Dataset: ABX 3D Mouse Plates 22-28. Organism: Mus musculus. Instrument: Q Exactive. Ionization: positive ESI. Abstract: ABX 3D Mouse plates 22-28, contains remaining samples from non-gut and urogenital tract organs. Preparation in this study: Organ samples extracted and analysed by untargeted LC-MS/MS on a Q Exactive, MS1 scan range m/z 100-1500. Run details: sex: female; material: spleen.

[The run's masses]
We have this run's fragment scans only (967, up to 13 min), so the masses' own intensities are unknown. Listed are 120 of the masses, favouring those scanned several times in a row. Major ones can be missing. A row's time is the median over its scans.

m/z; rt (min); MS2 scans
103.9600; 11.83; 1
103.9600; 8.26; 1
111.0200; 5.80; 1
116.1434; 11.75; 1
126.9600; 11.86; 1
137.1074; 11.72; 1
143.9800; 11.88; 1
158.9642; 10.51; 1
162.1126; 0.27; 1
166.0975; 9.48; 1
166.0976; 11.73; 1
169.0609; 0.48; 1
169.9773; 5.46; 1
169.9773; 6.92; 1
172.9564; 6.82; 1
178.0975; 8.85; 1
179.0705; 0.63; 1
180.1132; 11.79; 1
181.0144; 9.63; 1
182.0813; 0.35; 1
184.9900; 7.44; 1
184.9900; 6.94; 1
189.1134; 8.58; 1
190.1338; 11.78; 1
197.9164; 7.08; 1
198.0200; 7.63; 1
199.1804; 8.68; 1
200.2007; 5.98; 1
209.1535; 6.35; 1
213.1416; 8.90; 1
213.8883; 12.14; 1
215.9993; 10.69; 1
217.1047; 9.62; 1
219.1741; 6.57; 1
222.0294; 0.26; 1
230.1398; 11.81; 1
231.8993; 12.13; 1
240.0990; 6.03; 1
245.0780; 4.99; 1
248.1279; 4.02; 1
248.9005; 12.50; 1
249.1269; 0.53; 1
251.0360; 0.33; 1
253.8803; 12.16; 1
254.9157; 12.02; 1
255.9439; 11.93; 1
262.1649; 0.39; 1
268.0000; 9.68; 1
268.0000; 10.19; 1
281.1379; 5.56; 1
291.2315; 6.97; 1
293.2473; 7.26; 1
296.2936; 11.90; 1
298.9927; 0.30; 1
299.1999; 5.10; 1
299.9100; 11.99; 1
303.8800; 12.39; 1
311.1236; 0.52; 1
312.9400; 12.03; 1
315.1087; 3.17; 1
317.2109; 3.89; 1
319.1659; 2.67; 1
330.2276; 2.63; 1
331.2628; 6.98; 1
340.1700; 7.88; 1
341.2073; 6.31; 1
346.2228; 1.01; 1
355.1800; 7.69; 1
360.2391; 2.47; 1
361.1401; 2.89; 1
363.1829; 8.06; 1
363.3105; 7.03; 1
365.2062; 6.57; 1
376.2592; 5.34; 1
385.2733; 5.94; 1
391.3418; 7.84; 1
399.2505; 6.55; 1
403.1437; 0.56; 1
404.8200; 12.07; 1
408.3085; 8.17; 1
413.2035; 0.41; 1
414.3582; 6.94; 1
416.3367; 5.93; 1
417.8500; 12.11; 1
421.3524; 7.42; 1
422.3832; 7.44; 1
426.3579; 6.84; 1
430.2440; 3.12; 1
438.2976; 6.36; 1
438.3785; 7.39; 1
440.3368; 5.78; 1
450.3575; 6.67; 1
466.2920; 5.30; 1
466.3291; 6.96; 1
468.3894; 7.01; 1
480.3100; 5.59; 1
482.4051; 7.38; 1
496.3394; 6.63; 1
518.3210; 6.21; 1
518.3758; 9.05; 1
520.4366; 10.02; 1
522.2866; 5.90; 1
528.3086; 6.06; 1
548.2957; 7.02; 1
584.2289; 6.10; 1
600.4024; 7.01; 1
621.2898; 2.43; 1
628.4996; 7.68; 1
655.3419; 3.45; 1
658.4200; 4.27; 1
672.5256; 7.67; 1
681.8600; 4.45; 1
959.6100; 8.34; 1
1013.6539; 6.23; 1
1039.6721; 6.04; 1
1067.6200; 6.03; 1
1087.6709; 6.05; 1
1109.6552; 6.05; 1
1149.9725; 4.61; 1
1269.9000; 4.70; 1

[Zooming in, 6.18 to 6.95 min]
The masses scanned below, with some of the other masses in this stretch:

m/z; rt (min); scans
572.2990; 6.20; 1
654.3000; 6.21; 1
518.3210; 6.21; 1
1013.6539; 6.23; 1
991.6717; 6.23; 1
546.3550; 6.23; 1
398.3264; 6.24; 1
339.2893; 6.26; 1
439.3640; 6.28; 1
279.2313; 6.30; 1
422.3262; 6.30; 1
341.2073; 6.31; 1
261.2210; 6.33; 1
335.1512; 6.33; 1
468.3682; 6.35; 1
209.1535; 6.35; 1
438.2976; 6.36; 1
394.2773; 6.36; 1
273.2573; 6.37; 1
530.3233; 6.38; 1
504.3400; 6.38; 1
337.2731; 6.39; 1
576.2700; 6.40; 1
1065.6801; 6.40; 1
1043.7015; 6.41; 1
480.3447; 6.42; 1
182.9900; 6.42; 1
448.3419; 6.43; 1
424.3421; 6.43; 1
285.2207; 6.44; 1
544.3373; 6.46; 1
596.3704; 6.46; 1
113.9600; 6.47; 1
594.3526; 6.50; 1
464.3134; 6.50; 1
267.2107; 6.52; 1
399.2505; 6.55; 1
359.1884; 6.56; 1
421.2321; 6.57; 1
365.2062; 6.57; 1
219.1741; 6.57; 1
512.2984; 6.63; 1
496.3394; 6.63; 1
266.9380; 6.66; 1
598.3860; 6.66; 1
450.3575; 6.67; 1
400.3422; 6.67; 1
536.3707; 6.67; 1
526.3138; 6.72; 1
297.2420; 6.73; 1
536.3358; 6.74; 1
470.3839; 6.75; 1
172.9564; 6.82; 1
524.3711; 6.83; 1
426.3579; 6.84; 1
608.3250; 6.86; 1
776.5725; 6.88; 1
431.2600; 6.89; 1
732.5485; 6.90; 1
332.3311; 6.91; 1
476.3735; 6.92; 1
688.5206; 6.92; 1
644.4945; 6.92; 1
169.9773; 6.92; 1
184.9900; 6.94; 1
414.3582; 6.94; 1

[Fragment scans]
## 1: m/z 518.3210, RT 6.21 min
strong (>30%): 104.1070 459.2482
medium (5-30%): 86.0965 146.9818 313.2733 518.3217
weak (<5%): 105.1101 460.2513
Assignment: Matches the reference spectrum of LPC 16:0: C24H50NO7P, ion [M+Na]+. Belongs to lysophosphatidylcholine.
Assigned peaks:
  m/z 518.3217 C24H50NNaO7P+ precursor
  m/z 459.2482 C21H41NaO7P+
  m/z 313.2733 C19H37O3+
  m/z 146.9818 C2H5NaO4P+
  m/z 104.1070 C5H14NO+
  m/z 86.0965 C5H12N+

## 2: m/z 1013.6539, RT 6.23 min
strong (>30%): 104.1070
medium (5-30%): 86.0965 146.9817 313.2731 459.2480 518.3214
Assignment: Appears at about the same time as scan 1, and together they fit one molecule, C24H50NO7P, as [M+Na]+ there and [2M+Na]+ here. The ion is then C48H100N2NaO14P2+.
Assigned peaks:
  m/z 518.3214 C24H50NNaO7P+
  m/z 146.9817 C2H5NaO4P+
  m/z 104.1070 C5H14NO+
  m/z 86.0965 C5H12N+

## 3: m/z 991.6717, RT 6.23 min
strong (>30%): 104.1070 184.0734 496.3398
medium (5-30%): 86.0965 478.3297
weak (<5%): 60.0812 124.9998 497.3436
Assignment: Appears at about the same time as scan 1, and together they fit one molecule, C24H50NO7P, as [M+Na]+ there and [2M+H]+ here. That would make the ion C48H101N2O14P2+.
Assigned peaks:
  m/z 496.3398 C24H51NO7P+
  m/z 184.0734 C5H15NO4P+
  m/z 124.9998 C2H6O4P+
  m/z 104.1070 C5H14NO+
  m/z 86.0965 C5H12N+
  m/z 60.0812 C3H10N+

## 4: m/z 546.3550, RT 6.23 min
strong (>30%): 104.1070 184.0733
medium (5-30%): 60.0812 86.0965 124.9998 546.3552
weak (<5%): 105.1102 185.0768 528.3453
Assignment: Fragments are those of a lysophosphatidylcholine. Mass fits LPC 20:3, C28H52NO7P, as [M+H]+. The chain is known only by its carbons and double bonds.
Assigned peaks:
  m/z 546.3552 C28H53NO7P+ precursor
  m/z 184.0733 C5H15NO4P+
  m/z 124.9998 C2H6O4P+
  m/z 104.1070 C5H14NO+
  m/z 86.0965 C5H12N+
  m/z 60.0812 C3H10N+

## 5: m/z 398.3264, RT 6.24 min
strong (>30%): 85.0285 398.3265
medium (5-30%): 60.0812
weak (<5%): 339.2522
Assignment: acylcarnitine; CAR 16:1; C23H43NO4; [M+H]+.
Assigned peaks:
  m/z 398.3265 C23H44NO4+ precursor
  m/z 339.2522 C20H35O4+
  m/z 85.0285 C4H5O2+
  m/z 60.0812 C3H10N+

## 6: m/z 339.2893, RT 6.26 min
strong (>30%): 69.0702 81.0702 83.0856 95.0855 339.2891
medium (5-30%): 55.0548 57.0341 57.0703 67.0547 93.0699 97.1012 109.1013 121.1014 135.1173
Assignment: Ion formula C21H39O3+; adduct and structure open. (p = 1.00). Likely class: Glycerolipids.
Assigned peaks:
  m/z 339.2891 C21H39O3+ precursor
  m/z 135.1173 C10H15+
  m/z 121.1014 C9H13+
  m/z 109.1013 C8H13+
  m/z 97.1012 C7H13+
  m/z 95.0855 C7H11+
  m/z 93.0699 C7H9+
  m/z 83.0856 C6H11+
  m/z 81.0702 C6H9+
  m/z 69.0702 C5H9+
  m/z 67.0547 C5H7+
  m/z 57.0703 C4H9+
  m/z 57.0341 C3H5O+
  m/z 55.0548 C4H7+

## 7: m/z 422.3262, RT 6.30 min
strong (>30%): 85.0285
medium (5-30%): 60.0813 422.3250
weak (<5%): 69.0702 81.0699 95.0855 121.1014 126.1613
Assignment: Ion formula C25H44NO4+; adduct and structure open. (p = 1.00). Likely class: Fatty Acyls.
Assigned peaks:
  m/z 422.3250 C25H44NO4+ precursor
  m/z 95.0855 C7H11+
  m/z 85.0285 C4H5O2+
  m/z 60.0813 C3H10N+

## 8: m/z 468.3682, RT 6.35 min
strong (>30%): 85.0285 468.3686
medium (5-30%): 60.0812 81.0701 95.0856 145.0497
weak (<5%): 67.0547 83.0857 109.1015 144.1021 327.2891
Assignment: acylcarnitine; CAR 20:2;O; C27H49NO5; [M+H]+.
Assigned peaks:
  m/z 468.3686 C27H50NO5+ precursor
  m/z 145.0497 C6H9O4+
  m/z 144.1021 C7H14NO2+
  m/z 95.0856 C7H11+
  m/z 85.0285 C4H5O2+
  m/z 81.0701 C6H9+
  m/z 67.0547 C5H7+
  m/z 60.0812 C3H10N+

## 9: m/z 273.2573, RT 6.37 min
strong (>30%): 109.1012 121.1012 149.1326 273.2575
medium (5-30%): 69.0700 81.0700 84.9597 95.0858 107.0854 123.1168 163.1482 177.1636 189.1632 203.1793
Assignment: Ion formula C20H33+; adduct and structure open. (p = 1.00).
Assigned peaks:
  m/z 273.2575 C20H33+ precursor
  m/z 203.1793 C15H23+
  m/z 189.1632 C14H21+
  m/z 177.1636 C13H21+
  m/z 163.1482 C12H19+
  m/z 149.1326 C11H17+
  m/z 123.1168 C9H15+
  m/z 121.1012 C9H13+
  m/z 109.1012 C8H13+
  m/z 107.0854 C8H11+
  m/z 95.0858 C7H11+
  m/z 81.0700 C6H9+
  m/z 69.0700 C5H9+

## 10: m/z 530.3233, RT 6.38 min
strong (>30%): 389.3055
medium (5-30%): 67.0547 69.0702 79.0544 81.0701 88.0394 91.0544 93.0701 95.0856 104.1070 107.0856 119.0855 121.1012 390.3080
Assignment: Lipid: LPE 22:4 (C27H48NO7P, [M+H]+). The chain is known only by its carbons and double bonds.
Assigned peaks:
  m/z 389.3055 C25H41O3+
  m/z 121.1012 C9H13+
  m/z 119.0855 C9H11+
  m/z 107.0856 C8H11+
  m/z 95.0856 C7H11+
  m/z 93.0701 C7H9+
  m/z 91.0544 C7H7+
  m/z 88.0394 C3H6NO2+
  m/z 81.0701 C6H9+
  m/z 79.0544 C6H7+
  m/z 69.0702 C5H9+
  m/z 67.0547 C5H7+

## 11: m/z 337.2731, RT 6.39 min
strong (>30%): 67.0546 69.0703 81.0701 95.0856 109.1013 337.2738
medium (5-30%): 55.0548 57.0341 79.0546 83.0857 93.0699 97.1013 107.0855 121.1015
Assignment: Ion formula C21H37O3+; adduct and structure open. (p = 1.00).
Assigned peaks:
  m/z 337.2738 C21H37O3+ precursor
  m/z 121.1015 C9H13+
  m/z 109.1013 C8H13+
  m/z 107.0855 C8H11+
  m/z 97.1013 C7H13+
  m/z 95.0856 C7H11+
  m/z 93.0699 C7H9+
  m/z 83.0857 C6H11+
  m/z 81.0701 C6H9+
  m/z 79.0546 C6H7+
  m/z 69.0703 C5H9+
  m/z 67.0546 C5H7+
  m/z 57.0341 C3H5O+
  m/z 55.0548 C4H7+

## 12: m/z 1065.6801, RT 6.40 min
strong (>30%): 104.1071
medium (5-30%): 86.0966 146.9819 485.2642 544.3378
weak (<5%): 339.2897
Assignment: Ion formula C52H104N2NaO14P2+; adduct and structure open. (p = 0.99). Likely class: Glycerophospholipids.
Assigned peaks:
  m/z 146.9819 C2H5NaO4P+
  m/z 104.1071 C5H14NO+
  m/z 86.0966 C5H12N+

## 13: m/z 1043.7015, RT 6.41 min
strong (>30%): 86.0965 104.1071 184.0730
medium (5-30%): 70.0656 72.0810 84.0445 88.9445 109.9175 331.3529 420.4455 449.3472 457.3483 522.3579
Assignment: Ion formula C52H105N2O14P2+; adduct and structure open. (p = 0.99). Likely class: Glycerophospholipids.
Assigned peaks:
  m/z 184.0730 C5H15NO4P+
  m/z 104.1071 C5H14NO+
  m/z 86.0965 C5H12N+
  m/z 84.0445 C4H6NO+
  m/z 72.0810 C4H10N+
  m/z 70.0656 C4H8N+

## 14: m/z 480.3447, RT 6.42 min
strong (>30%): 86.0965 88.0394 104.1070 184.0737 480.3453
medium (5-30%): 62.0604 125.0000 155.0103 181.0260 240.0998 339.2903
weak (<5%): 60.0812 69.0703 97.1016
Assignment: Likely formula C24H50NO6P ([M+H]+, ion C24H51NO6P+). (p = 0.97). Likely class: Glycerophospholipids.
Assigned peaks:
  m/z 480.3453 C24H51NO6P+ precursor
  m/z 339.2903 C21H39O3+
  m/z 240.0998 C8H19NO5P+
  m/z 184.0737 C5H15NO4P+
  m/z 181.0260 C5H10O5P+
  m/z 155.0103 C3H8O5P+
  m/z 125.0000 C2H6O4P+
  m/z 104.1070 C5H14NO+
  m/z 97.1016 C7H13+
  m/z 88.0394 C3H6NO2+
  m/z 86.0965 C5H12N+
  m/z 69.0703 C5H9+
  m/z 62.0604 C2H8NO+

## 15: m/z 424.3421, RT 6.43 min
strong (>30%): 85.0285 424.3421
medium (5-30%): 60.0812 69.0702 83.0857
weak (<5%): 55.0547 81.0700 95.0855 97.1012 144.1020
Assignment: Ion formula C25H46NO4+; adduct and structure open. (p = 1.00). Likely class: Fatty Acyls.
Assigned peaks:
  m/z 424.3421 C25H46NO4+ precursor
  m/z 85.0285 C4H5O2+
  m/z 83.0857 C6H11+
  m/z 69.0702 C5H9+
  m/z 60.0812 C3H10N+

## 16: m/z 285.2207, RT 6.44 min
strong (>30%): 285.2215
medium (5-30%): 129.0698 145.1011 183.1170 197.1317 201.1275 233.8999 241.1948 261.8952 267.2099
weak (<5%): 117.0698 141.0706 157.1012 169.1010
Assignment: Ion formula C20H29O+; adduct and structure open. (p = 1.00).
Assigned peaks:
  m/z 285.2215 C20H29O+ precursor
  m/z 267.2099 C20H27+
  m/z 241.1948 C18H25+
  m/z 201.1275 C14H17O+
  m/z 197.1317 C15H17+
  m/z 183.1170 C14H15+
  m/z 169.1010 C13H13+
  m/z 157.1012 C12H13+
  m/z 145.1011 C11H13+
  m/z 141.0706 C11H9+
  m/z 129.0698 C10H9+
  m/z 117.0698 C9H9+

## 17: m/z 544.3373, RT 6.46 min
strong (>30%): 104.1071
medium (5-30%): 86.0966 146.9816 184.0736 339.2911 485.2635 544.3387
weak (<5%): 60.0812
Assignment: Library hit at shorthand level: LPC 18:1 | C26H52NO7P | [M+Na]+. Belongs to lysophosphatidylcholine.
Assigned peaks:
  m/z 544.3387 C26H52NNaO7P+ precursor
  m/z 485.2635 C23H43NaO7P+
  m/z 339.2911 C21H39O3+
  m/z 146.9816 C2H5NaO4P+
  m/z 104.1071 C5H14NO+
  m/z 86.0966 C5H12N+

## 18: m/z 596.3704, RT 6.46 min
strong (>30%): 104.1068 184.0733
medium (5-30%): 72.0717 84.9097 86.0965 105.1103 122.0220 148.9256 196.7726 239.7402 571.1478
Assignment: lysophosphatidylcholine; LPC 24:6; C32H54NO7P; [M+H]+.
Assigned peaks:
  m/z 184.0733 C5H15NO4P+
  m/z 104.1068 C5H14NO+
  m/z 86.0965 C5H12N+

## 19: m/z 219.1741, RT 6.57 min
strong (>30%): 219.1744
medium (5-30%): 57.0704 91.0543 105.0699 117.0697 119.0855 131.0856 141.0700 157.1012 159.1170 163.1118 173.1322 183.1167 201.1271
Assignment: Likely formula C15H22O ([M+H]+, ion C15H23O+). (p = 0.92).
Assigned peaks:
  m/z 219.1744 C15H23O+ precursor
  m/z 173.1322 C13H17+
  m/z 163.1118 C11H15O+
  m/z 159.1170 C12H15+
  m/z 157.1012 C12H13+
  m/z 131.0856 C10H11+
  m/z 119.0855 C9H11+
  m/z 117.0697 C9H9+
  m/z 105.0699 C8H9+
  m/z 91.0543 C7H7+
  m/z 57.0704 C4H9+
Candidates for C15H22O [M+H]+, with the chance of each:
  3,5-Di-tert-butylbenzaldehyde, CC(C)(C)c1cc(C=O)cc(C(C)(C)C)c1 15%
  something else 85%

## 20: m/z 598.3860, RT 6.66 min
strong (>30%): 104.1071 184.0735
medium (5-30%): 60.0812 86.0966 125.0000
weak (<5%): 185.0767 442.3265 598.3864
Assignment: lysophosphatidylcholine; LPC 24:5; C32H56NO7P; [M+H]+.
Assigned peaks:
  m/z 598.3864 C32H57NO7P+ precursor
  m/z 184.0735 C5H15NO4P+
  m/z 125.0000 C2H6O4P+
  m/z 104.1071 C5H14NO+
  m/z 86.0966 C5H12N+
  m/z 60.0812 C3H10N+

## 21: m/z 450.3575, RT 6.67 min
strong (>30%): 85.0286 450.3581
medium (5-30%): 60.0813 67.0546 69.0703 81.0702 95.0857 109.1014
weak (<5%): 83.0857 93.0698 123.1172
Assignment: Ion formula C27H48NO4+; adduct and structure open. (p = 1.00). Likely class: Fatty Acyls.
Assigned peaks:
  m/z 450.3581 C27H48NO4+ precursor
  m/z 109.1014 C8H13+
  m/z 95.0857 C7H11+
  m/z 85.0286 C4H5O2+
  m/z 83.0857 C6H11+
  m/z 81.0702 C6H9+
  m/z 69.0703 C5H9+
  m/z 67.0546 C5H7+
  m/z 60.0813 C3H10N+

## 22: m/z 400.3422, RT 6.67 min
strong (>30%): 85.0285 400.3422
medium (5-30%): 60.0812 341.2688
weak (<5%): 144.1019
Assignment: Ion formula C23H46NO4+; adduct and structure open. (p = 1.00). Likely class: Fatty Acyls.
Assigned peaks:
  m/z 400.3422 C23H46NO4+ precursor
  m/z 341.2688 C20H37O4+
  m/z 85.0285 C4H5O2+
  m/z 60.0812 C3H10N+

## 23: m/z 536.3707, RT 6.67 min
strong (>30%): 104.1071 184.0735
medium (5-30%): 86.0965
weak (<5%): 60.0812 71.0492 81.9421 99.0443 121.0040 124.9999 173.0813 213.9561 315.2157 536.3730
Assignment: Lipid: LPC 19:1 (C27H54NO7P, [M+H]+).
Assigned peaks:
  m/z 536.3730 C27H55NO7P+ precursor
  m/z 184.0735 C5H15NO4P+
  m/z 173.0813 C8H13O4+
  m/z 104.1071 C5H14NO+
  m/z 86.0965 C5H12N+
  m/z 60.0812 C3H10N+

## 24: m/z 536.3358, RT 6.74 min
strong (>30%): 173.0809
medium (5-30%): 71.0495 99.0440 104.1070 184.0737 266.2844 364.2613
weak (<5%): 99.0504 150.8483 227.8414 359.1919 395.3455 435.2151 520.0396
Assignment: Ion formula C26H51NO8P+; adduct and structure open. (p = 0.98). Likely class: Glycerophospholipids.
Assigned peaks:
  m/z 435.2151 C20H36O8P+
  m/z 364.2613 C18H39NO4P+
  m/z 266.2844 C18H36N+
  m/z 184.0737 C5H15NO4P+
  m/z 173.0809 C8H13O4+
  m/z 104.1070 C5H14NO+
  m/z 99.0440 C5H7O2+
  m/z 71.0495 C4H7O+

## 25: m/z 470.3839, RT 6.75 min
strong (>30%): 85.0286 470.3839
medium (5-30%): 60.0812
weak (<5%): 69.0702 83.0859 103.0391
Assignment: Lipid: CAR 20:1;O (C27H51NO5, [M+H]+). The places of the oxygens and of any double bond are not determined.
Assigned peaks:
  m/z 470.3839 C27H52NO5+ precursor
  m/z 85.0286 C4H5O2+
  m/z 60.0812 C3H10N+

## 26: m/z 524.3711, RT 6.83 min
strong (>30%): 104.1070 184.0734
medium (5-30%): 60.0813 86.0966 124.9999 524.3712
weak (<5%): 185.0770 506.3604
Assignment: Level 3: LPC 18:0 | C26H54NO7P | [M+H]+.
Assigned peaks:
  m/z 524.3712 C26H55NO7P+ precursor
  m/z 184.0734 C5H15NO4P+
  m/z 124.9999 C2H6O4P+
  m/z 104.1070 C5H14NO+
  m/z 86.0966 C5H12N+
  m/z 60.0813 C3H10N+

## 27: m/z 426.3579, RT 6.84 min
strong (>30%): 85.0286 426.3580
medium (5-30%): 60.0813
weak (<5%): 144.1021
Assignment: Ion formula C25H48NO4+; adduct and structure open. (p = 1.00). Likely class: Fatty Acyls.
Assigned peaks:
  m/z 426.3580 C25H48NO4+ precursor
  m/z 85.0286 C4H5O2+
  m/z 60.0813 C3H10N+

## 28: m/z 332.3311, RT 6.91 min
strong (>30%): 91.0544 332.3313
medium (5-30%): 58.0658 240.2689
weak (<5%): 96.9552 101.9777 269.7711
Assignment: Ion formula C23H42N+; adduct and structure open. (p = 1.00). Likely class: Benzene and substituted derivatives.
Assigned peaks:
  m/z 332.3313 C23H42N+ precursor
  m/z 240.2689 C16H34N+
  m/z 91.0544 C7H7+
  m/z 58.0658 C3H8N+

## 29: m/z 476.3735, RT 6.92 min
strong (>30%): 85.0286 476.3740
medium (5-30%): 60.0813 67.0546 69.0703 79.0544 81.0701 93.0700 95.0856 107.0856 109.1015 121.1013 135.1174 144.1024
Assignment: Ion formula C29H50NO4+; adduct and structure open. (p = 1.00). Likely class: Fatty Acyls.
Assigned peaks:
  m/z 476.3740 C29H50NO4+ precursor
  m/z 144.1024 C7H14NO2+
  m/z 135.1174 C10H15+
  m/z 121.1013 C9H13+
  m/z 109.1015 C8H13+
  m/z 107.0856 C8H11+
  m/z 95.0856 C7H11+
  m/z 93.0700 C7H9+
  m/z 85.0286 C4H5O2+
  m/z 81.0701 C6H9+
  m/z 79.0544 C6H7+
  m/z 69.0703 C5H9+
  m/z 67.0546 C5H7+
  m/z 60.0813 C3H10N+

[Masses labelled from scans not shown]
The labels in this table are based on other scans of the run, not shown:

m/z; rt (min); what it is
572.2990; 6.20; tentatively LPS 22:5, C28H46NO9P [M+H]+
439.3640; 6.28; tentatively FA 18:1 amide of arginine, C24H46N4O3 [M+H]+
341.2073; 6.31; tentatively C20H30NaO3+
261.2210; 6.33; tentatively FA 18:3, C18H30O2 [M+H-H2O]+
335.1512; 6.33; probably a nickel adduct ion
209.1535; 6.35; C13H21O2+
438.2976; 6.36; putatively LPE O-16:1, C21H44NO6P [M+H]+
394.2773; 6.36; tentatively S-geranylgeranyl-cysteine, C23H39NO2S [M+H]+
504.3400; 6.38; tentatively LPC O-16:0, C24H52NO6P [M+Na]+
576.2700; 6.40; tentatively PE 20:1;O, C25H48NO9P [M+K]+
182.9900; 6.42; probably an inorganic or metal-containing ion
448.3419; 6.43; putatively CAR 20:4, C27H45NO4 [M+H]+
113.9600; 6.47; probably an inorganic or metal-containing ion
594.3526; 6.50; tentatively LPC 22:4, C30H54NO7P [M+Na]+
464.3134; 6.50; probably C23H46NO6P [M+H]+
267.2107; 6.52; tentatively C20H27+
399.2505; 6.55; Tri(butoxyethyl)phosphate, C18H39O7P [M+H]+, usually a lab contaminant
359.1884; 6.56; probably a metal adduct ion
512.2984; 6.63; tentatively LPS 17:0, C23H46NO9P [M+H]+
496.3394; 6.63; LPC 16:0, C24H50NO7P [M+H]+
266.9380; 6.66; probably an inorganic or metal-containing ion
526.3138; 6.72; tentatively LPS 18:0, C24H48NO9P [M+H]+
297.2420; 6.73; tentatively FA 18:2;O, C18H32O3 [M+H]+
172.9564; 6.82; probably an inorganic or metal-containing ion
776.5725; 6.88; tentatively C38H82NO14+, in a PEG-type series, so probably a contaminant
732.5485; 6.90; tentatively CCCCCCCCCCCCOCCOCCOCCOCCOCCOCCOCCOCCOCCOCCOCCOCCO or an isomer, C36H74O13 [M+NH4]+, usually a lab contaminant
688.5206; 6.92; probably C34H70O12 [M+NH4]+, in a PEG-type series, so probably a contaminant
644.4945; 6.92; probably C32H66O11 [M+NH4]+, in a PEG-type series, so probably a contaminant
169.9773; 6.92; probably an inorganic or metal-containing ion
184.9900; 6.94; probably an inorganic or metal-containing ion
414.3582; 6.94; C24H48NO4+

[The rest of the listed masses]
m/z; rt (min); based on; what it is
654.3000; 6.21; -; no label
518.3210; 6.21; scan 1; putatively LPC 16:0, C24H50NO7P [M+Na]+
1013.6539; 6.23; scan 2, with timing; probably [2M+Na]+ of the molecule that gives 518.3210 (putatively LPC 16:0)
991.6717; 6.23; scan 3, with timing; probably [2M+H]+ of the molecule that gives 518.3210 (putatively LPC 16:0)
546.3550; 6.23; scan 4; LPC 20:3, C28H52NO7P [M+H]+
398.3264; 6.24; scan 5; CAR 16:1, C23H43NO4 [M+H]+
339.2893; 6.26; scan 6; C21H39O3+
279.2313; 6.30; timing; probably [M+H]+ of the molecule that gives 261.2210 (tentatively FA 18:3)
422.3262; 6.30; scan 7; C25H44NO4+
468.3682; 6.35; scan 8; CAR 20:2;O, C27H49NO5 [M+H]+
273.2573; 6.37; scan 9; C20H33+
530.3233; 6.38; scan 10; LPE 22:4, C27H48NO7P [M+H]+
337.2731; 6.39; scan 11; C21H37O3+
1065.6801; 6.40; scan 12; C52H104N2NaO14P2+
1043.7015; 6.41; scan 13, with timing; probably [2M+H]+ of the molecule that gives 544.3373 (putatively LPC 18:1)
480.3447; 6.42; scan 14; probably C24H50NO6P [M+H]+
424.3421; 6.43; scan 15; C25H46NO4+
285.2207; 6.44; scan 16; C20H29O+
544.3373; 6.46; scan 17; putatively LPC 18:1, C26H52NO7P [M+Na]+
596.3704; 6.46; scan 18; LPC 24:6, C32H54NO7P [M+H]+
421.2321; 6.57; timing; probably [M+Na]+ of the molecule that gives 399.2505 (Tri(butoxyethyl)phosphate), usually a lab contaminant
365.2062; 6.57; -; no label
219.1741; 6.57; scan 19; probably C15H22O [M+H]+
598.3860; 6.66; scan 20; LPC 24:5, C32H56NO7P [M+H]+
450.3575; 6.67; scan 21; C27H48NO4+
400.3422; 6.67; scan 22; C23H46NO4+
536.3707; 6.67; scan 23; LPC 19:1, C27H54NO7P [M+H]+
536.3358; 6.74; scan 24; C26H51NO8P+
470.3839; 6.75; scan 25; CAR 20:1;O, C27H51NO5 [M+H]+
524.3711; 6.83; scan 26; LPC 18:0, C26H54NO7P [M+H]+
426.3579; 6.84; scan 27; C25H48NO4+
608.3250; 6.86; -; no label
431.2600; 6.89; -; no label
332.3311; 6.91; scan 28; C23H42N+
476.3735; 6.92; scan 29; C29H50NO4+

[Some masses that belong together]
- At 6.21 min, 3 masses probably come from one molecule, putatively LPC 16:0 (C24H50NO7P): 518.3210 [M+Na]+, 991.6717 [2M+H]+ and 1013.6539 [2M+Na]+.
- At 6.33 min, 2 masses probably come from one molecule, tentatively FA 18:3 (C18H30O2): 261.2210 [M+H-H2O]+ and 279.2313 [M+H]+.
- At 6.46 min, 2 masses probably come from one molecule, putatively LPC 18:1 (C26H52NO7P): 544.3373 [M+Na]+ and 1043.7015 [2M+H]+.
- At 6.55 min, 2 masses probably come from one molecule, Tri(butoxyethyl)phosphate (C18H39O7P), usually a lab contaminant: 399.2505 [M+H]+ and 421.2321 [M+Na]+.